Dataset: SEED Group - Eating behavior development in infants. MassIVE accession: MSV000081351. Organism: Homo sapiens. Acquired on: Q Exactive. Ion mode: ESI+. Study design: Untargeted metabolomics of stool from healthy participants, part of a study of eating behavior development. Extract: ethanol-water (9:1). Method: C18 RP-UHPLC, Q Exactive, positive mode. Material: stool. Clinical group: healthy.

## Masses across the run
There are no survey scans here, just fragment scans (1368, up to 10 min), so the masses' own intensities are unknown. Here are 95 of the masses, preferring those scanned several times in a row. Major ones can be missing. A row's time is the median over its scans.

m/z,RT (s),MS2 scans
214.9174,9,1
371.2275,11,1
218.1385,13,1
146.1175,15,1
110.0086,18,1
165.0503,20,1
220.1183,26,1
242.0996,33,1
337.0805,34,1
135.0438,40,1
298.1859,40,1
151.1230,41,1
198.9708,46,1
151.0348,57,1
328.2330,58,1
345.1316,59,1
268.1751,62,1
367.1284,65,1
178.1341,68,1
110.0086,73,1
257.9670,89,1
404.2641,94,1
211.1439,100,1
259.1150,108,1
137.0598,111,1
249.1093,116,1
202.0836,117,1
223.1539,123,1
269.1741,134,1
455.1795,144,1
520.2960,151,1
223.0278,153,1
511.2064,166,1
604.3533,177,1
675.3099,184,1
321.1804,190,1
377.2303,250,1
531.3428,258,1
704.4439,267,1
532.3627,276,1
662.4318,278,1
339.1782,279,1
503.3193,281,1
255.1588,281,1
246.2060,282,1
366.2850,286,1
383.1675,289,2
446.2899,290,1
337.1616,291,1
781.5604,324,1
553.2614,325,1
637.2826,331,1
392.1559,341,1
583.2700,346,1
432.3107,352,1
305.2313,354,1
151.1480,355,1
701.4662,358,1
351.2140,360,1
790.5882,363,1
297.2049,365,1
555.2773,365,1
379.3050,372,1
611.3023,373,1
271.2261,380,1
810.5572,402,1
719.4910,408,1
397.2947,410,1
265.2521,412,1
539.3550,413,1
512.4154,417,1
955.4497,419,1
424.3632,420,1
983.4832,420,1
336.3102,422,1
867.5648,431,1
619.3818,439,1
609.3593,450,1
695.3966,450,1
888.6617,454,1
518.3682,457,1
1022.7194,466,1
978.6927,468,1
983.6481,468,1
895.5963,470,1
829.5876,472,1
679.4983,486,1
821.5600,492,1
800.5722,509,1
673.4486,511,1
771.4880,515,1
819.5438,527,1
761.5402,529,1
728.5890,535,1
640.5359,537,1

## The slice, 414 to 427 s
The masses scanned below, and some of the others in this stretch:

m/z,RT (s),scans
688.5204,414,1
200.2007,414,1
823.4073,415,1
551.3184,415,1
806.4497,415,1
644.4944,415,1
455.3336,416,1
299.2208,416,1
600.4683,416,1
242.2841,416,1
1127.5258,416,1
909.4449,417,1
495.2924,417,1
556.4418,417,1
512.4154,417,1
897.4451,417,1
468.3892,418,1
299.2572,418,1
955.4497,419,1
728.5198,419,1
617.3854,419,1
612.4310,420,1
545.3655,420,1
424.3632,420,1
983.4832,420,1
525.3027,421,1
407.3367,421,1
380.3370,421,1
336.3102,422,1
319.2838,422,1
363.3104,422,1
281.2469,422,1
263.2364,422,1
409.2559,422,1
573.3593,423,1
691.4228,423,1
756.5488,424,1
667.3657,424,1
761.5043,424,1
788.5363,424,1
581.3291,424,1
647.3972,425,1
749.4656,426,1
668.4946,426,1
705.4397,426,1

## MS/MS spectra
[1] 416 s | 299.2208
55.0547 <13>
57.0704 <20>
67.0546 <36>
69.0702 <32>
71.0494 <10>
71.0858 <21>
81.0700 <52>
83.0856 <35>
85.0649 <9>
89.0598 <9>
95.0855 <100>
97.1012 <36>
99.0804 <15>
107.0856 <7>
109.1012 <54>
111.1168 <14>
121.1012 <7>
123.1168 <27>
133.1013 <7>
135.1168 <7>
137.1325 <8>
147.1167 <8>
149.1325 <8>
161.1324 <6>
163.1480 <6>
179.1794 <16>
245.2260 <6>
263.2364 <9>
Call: Ion C17H31O4+, likely [M+H]+ of C17H30O4; structure open. Confidence 0.81.

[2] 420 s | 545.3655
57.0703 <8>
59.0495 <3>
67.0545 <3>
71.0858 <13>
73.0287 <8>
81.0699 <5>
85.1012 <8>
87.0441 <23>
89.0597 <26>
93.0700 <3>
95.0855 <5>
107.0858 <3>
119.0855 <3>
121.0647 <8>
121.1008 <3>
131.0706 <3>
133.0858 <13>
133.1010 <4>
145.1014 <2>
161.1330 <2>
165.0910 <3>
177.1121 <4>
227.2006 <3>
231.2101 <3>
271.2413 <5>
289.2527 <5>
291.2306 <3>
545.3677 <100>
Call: Fragments with one fitting formula: 89.0597 C4H9O2+, 87.0441 C4H7O2+, 73.0287 C3H5O2+, 71.0858 C5H11+, 57.0703 C4H9+. Ranked ion formulas (unconfirmed): C29H53O9+ 0.10. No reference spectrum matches.

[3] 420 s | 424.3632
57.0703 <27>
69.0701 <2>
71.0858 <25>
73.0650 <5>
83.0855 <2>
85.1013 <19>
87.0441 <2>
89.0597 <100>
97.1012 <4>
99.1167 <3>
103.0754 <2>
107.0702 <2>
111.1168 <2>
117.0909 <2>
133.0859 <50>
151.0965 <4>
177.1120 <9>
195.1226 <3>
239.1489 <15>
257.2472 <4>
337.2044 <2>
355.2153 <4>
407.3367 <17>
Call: Precursor loses NH3 to 407.3367. [M+NH4]+ of C22H46O6; a weak lead is Laureth-5, CCCCCCCCCCCCOCCOCCOCCOCCOCCO or something close to it. Confidence 0.69. Likely class: Organooxygen compounds.

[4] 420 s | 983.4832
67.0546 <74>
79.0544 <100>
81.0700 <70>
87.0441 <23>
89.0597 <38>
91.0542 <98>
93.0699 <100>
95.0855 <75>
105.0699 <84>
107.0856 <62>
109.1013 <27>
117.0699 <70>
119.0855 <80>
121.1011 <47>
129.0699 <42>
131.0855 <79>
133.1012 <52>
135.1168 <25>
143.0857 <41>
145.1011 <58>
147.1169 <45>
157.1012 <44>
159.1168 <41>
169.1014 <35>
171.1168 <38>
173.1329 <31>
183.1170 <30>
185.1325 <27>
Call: Fragments with one fitting formula: 119.0855 C9H11+, 105.0699 C8H9+, 93.0699 C7H9+, 91.0542 C7H7+, 79.0544 C6H7+. Formula: undetermined. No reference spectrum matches.

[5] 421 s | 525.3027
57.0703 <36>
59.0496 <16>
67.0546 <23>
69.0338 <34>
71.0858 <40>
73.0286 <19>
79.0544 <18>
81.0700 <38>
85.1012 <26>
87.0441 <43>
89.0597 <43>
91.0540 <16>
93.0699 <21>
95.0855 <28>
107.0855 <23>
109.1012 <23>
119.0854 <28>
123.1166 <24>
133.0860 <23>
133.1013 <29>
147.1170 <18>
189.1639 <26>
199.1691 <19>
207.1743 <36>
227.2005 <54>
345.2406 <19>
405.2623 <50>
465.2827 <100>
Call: Precursor loses C2H4O2 to 465.2827, C6H12O6 to 345.2406. Ion formula probably C26H46NaO9+. Another ion of the same compound would help confirm this. Confidence 0.67.

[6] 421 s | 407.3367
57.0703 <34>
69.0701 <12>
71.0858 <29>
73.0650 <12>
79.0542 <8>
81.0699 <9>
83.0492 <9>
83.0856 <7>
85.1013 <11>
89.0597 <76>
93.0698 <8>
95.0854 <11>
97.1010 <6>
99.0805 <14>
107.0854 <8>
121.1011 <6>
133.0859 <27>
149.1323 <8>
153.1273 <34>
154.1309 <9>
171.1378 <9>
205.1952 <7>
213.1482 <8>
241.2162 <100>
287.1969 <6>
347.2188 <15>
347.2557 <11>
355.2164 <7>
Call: Elutes with scan 3, and the two masses fit one molecule, C22H46O6, as [M+NH4]+ there and [M+H]+ here. Likely Laureth-5, CCCCCCCCCCCCOCCOCCOCCOCCOCCO or a close isomer (C22H46O6, [M+H]+). Confidence 0.80. Likely class: Organooxygen compounds.

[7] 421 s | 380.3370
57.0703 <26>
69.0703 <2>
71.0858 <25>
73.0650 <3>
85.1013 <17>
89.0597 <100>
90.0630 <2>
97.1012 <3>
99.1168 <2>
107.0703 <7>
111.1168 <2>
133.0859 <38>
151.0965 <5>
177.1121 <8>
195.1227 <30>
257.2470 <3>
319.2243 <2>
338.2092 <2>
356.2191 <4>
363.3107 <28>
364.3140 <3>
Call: Precursor loses NH3 to 363.3107. Likely 3,6,9,12-Tetraoxatetracosan-1-ol, CCCCCCCCCCCCOCCOCCOCCOCCO or a close isomer (C20H42O5, [M+NH4]+). Confidence 0.80.

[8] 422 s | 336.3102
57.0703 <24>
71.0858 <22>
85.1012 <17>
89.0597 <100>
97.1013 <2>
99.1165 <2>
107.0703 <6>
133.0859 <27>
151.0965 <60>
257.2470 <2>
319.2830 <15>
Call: Precursor loses NH3 to 319.2830. Likely Triethylene Glycol Monododecyl Ether, CCCCCCCCCCCCOCCOCCOCCO or a close isomer (C18H38O4, [M+NH4]+). Confidence 0.71. Likely class: Organooxygen compounds.

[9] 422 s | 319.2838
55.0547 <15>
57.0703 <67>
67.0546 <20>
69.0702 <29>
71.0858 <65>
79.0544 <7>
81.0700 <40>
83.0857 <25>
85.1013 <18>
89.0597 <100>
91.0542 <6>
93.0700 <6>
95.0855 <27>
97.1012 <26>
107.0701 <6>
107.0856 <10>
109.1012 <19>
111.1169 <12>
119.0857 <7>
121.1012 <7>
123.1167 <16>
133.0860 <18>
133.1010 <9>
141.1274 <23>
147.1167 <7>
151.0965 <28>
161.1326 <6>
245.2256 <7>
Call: Comes out with scan 8, and the two masses fit one molecule, C18H38O4, as [M+NH4]+ there and [M+H]+ here. Likely Triethylene Glycol Monododecyl Ether, CCCCCCCCCCCCOCCOCCOCCO or a close isomer (C18H38O4, [M+H]+). Confidence 0.77. Likely class: Organooxygen compounds.

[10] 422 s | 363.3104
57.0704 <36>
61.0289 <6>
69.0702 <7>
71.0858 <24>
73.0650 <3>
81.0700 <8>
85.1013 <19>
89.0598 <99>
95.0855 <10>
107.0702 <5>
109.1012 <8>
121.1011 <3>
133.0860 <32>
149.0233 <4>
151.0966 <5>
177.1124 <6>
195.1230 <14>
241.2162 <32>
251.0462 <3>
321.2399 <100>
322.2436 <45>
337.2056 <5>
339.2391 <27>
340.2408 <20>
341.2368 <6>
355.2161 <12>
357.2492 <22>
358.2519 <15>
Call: Appears at about the same time as scan 7, and the two masses fit one molecule, C20H42O5, as [M+NH4]+ there and [M+H]+ here. That would make the ion C20H43O5+.

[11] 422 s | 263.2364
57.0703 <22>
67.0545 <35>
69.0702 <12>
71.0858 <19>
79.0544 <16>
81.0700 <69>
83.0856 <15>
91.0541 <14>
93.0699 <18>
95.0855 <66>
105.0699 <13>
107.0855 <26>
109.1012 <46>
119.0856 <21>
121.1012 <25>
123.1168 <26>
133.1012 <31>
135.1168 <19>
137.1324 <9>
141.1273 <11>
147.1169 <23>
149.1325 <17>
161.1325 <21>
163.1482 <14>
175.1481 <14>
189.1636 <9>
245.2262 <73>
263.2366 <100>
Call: Precursor loses H2O to 245.2262. Composition C18H31O+; not identified further. Confidence 1.00. Likely class: Fatty Acyls.

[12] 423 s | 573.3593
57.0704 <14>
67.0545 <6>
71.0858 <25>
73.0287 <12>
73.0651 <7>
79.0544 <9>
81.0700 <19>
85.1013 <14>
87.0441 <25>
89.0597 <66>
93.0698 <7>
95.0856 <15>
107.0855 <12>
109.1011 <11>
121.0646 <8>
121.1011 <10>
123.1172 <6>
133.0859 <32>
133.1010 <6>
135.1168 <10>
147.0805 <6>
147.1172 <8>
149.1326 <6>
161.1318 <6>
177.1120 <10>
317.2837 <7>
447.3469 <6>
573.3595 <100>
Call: Ion C28H54NaO10+, likely [M+Na]+ of C28H54O10; structure open. Confidence 0.82.

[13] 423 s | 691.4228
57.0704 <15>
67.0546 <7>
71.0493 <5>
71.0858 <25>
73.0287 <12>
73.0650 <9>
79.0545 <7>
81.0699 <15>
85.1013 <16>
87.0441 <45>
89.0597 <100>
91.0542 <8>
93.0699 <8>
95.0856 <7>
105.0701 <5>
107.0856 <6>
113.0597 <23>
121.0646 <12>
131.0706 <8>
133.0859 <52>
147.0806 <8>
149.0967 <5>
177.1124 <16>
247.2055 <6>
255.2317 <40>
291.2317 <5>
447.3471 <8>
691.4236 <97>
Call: Ion C33H64NaO13+, likely [M+Na]+ of C33H64O13; structure open. Confidence 0.88. Likely class: Carboxylic acids and derivatives. Another ion of the same compound would help confirm this.

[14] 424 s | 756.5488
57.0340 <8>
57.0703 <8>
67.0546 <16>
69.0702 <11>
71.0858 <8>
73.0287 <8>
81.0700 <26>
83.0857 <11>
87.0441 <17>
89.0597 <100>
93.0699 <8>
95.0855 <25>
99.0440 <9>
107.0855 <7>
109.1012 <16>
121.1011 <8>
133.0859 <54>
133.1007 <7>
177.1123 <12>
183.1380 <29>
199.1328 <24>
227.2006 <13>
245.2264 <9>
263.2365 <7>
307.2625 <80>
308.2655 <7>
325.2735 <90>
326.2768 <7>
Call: Ion formula probably C38H78NO13+. Confidence 0.53.
Ranked candidates for C38H74O13 [M+NH4]+: CCCCCCC(O)CC=CCCCCCCCC(=O)OCCOCCOCCOCCOCCOCCOCCOCCOCCOCCO (in silico) (0.11); none of these (0.89)

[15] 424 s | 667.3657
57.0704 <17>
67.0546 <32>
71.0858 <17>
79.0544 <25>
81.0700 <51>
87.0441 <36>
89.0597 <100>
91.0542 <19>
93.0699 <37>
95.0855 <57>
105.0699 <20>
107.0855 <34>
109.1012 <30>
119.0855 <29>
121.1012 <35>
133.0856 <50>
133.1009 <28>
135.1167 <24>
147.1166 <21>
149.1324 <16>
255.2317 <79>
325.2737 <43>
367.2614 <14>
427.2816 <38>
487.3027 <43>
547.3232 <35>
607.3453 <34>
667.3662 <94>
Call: Precursor loses C2H4O2 to 607.3453, C6H12O6 to 487.3027. Fragments with one fitting formula: 95.0855 C7H11+, 93.0699 C7H9+, 89.0597 C4H9O2+, 87.0441 C4H7O2+, 81.0700 C6H9+. Ranked ion formulas (unconfirmed): C33H56NaO12+ 0.20. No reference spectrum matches.

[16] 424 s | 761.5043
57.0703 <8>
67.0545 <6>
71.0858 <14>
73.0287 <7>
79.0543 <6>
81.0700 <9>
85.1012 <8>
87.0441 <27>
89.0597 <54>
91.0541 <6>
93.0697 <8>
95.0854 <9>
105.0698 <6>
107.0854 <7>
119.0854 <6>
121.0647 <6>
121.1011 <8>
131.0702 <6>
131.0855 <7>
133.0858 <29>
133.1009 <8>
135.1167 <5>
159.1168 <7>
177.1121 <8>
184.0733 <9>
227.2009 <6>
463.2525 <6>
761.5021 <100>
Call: Fragments with one fitting formula: 95.0854 C7H11+, 89.0597 C4H9O2+, 87.0441 C4H7O2+, 81.0700 C6H9+, 71.0858 C5H11+. Formula: undetermined. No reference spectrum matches.

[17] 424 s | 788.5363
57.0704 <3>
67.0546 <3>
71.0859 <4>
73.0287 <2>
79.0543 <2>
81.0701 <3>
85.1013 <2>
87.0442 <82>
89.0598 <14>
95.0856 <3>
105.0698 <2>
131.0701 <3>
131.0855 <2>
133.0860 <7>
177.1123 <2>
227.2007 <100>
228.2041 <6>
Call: [M+NH4]+ of C38H74O15; a weak lead is CCCCCCCCCCCC(=O)OCCOCCOCCOCCOCCOCCOCCOCCOCCOCCOCCOCCOC(C)=O or something close to it. Confidence 0.52. Likely class: Fatty Acyls.
Ranked candidates for C38H74O15 [M+NH4]+: CCCCCCCCCCCC(=O)OCCOCCOCCOCCOCCOCCOCCOCCOCCOCCOCCOCCOC(C)=O (0.42); CCCCCCCCCCCC(=O)OCCOCCOCCOCCOCCOCCOCCOCCOCCOCCOCCOCCC(=O)OC (0.03); none of these (0.55)

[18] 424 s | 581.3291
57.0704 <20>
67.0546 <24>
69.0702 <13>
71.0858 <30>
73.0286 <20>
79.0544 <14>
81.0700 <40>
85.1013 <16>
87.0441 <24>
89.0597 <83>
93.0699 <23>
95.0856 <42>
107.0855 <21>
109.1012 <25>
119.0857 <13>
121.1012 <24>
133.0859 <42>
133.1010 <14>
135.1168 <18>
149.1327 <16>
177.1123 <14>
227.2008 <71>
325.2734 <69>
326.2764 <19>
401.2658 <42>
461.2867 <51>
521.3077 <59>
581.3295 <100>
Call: Precursor loses C2H4O2 to 521.3077, C6H12O6 to 401.2658. Ion formula probably C29H50NaO10+. Another ion of the same compound would help confirm this. Confidence 0.76.

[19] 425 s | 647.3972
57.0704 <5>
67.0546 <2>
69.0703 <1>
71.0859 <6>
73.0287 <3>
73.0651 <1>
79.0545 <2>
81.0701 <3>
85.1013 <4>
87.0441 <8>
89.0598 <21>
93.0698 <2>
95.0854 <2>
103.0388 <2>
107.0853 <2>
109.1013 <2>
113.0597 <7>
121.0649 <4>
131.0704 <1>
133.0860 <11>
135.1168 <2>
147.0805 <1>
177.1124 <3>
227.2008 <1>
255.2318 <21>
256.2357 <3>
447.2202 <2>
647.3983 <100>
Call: Ion C31H60NaO12+, likely [M+Na]+ of C31H60O12; structure open. Another ion of the same compound would help confirm this. Confidence 0.86.

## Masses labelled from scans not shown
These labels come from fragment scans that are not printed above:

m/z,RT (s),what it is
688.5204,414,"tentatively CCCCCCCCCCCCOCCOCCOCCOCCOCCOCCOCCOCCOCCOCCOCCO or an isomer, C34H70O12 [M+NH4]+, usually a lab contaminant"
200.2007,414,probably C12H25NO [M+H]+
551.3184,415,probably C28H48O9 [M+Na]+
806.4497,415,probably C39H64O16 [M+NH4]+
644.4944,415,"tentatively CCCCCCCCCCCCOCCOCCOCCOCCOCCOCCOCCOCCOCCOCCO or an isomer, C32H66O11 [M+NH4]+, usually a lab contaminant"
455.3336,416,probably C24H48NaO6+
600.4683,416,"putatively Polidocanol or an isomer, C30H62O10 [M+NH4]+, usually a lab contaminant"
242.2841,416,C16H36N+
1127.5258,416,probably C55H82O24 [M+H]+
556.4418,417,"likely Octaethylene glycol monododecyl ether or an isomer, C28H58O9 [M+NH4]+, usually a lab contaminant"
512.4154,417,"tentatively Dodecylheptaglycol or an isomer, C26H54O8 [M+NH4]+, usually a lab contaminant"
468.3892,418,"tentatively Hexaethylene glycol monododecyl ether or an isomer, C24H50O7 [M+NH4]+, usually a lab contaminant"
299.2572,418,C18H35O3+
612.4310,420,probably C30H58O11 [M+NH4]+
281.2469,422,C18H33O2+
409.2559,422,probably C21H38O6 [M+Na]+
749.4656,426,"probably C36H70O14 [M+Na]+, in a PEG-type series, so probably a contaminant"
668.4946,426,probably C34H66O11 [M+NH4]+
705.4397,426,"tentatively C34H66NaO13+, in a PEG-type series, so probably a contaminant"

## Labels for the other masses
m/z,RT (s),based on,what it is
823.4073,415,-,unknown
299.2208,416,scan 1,probably C17H30O4 [M+H]+
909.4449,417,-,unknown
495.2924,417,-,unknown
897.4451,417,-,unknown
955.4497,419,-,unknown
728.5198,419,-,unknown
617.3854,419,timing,probably [M+Na]+ of the molecule that gives 612.4310 (C30H58O11)
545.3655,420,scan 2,unknown
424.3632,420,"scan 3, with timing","probably [M+NH4]+ of the molecule that gives 407.3367 (likely Laureth-5 or an isomer), usually a lab contaminant"
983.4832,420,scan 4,unknown
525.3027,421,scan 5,tentatively C26H46NaO9+
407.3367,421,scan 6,"likely Laureth-5 or an isomer, C22H46O6 [M+H]+, usually a lab contaminant"
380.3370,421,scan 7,"likely 3,6,9,12-Tetraoxatetracosan-1-ol or an isomer, C20H42O5 [M+NH4]+, usually a lab contaminant"
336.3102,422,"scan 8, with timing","probably [M+NH4]+ of the molecule that gives 319.2838 (likely Triethylene Glycol Monododecyl Ether or an isomer), usually a lab contaminant"
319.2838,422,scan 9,"likely Triethylene Glycol Monododecyl Ether or an isomer, C18H38O4 [M+H]+, usually a lab contaminant"
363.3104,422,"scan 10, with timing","probably [M+H]+ of the molecule that gives 380.3370 (likely 3,6,9,12-Tetraoxatetracosan-1-ol or an isomer), usually a lab contaminant"
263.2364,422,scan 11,C18H31O+
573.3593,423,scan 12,"probably C28H54O10 [M+Na]+, in a PEG-type series, so probably a contaminant"
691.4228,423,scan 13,probably C33H64O13 [M+Na]+
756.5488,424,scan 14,tentatively C38H78NO13+
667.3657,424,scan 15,unknown
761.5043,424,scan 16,unknown
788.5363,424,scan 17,"tentatively CCCCCCCCCCCC(=O)OCCOCCOCCOCCOCCOCCOCCOCCOCCOCCOCCOCCOC(C)=O or an isomer, C38H74O15 [M+NH4]+, usually a lab contaminant"
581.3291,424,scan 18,tentatively C29H50NaO10+
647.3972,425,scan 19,probably C31H60O12 [M+Na]+

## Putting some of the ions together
- At 420 s, 2 masses probably come from one molecule, C30H58O11: 612.4310 [M+NH4]+ and 617.3854 [M+Na]+.
- At 421 s, 2 masses probably come from one molecule, likely Laureth-5 or an isomer (C22H46O6), usually a lab contaminant: 407.3367 [M+H]+ and 424.3632 [M+NH4]+.
- At 421 s, 2 masses probably come from one molecule, likely 3,6,9,12-Tetraoxatetracosan-1-ol or an isomer (C20H42O5), usually a lab contaminant: 380.3370 [M+NH4]+ and 363.3104 [M+H]+.
- At 422 s, 2 masses probably come from one molecule, likely Triethylene Glycol Monododecyl Ether or an isomer (C18H38O4), usually a lab contaminant: 319.2838 [M+H]+ and 336.3102 [M+NH4]+.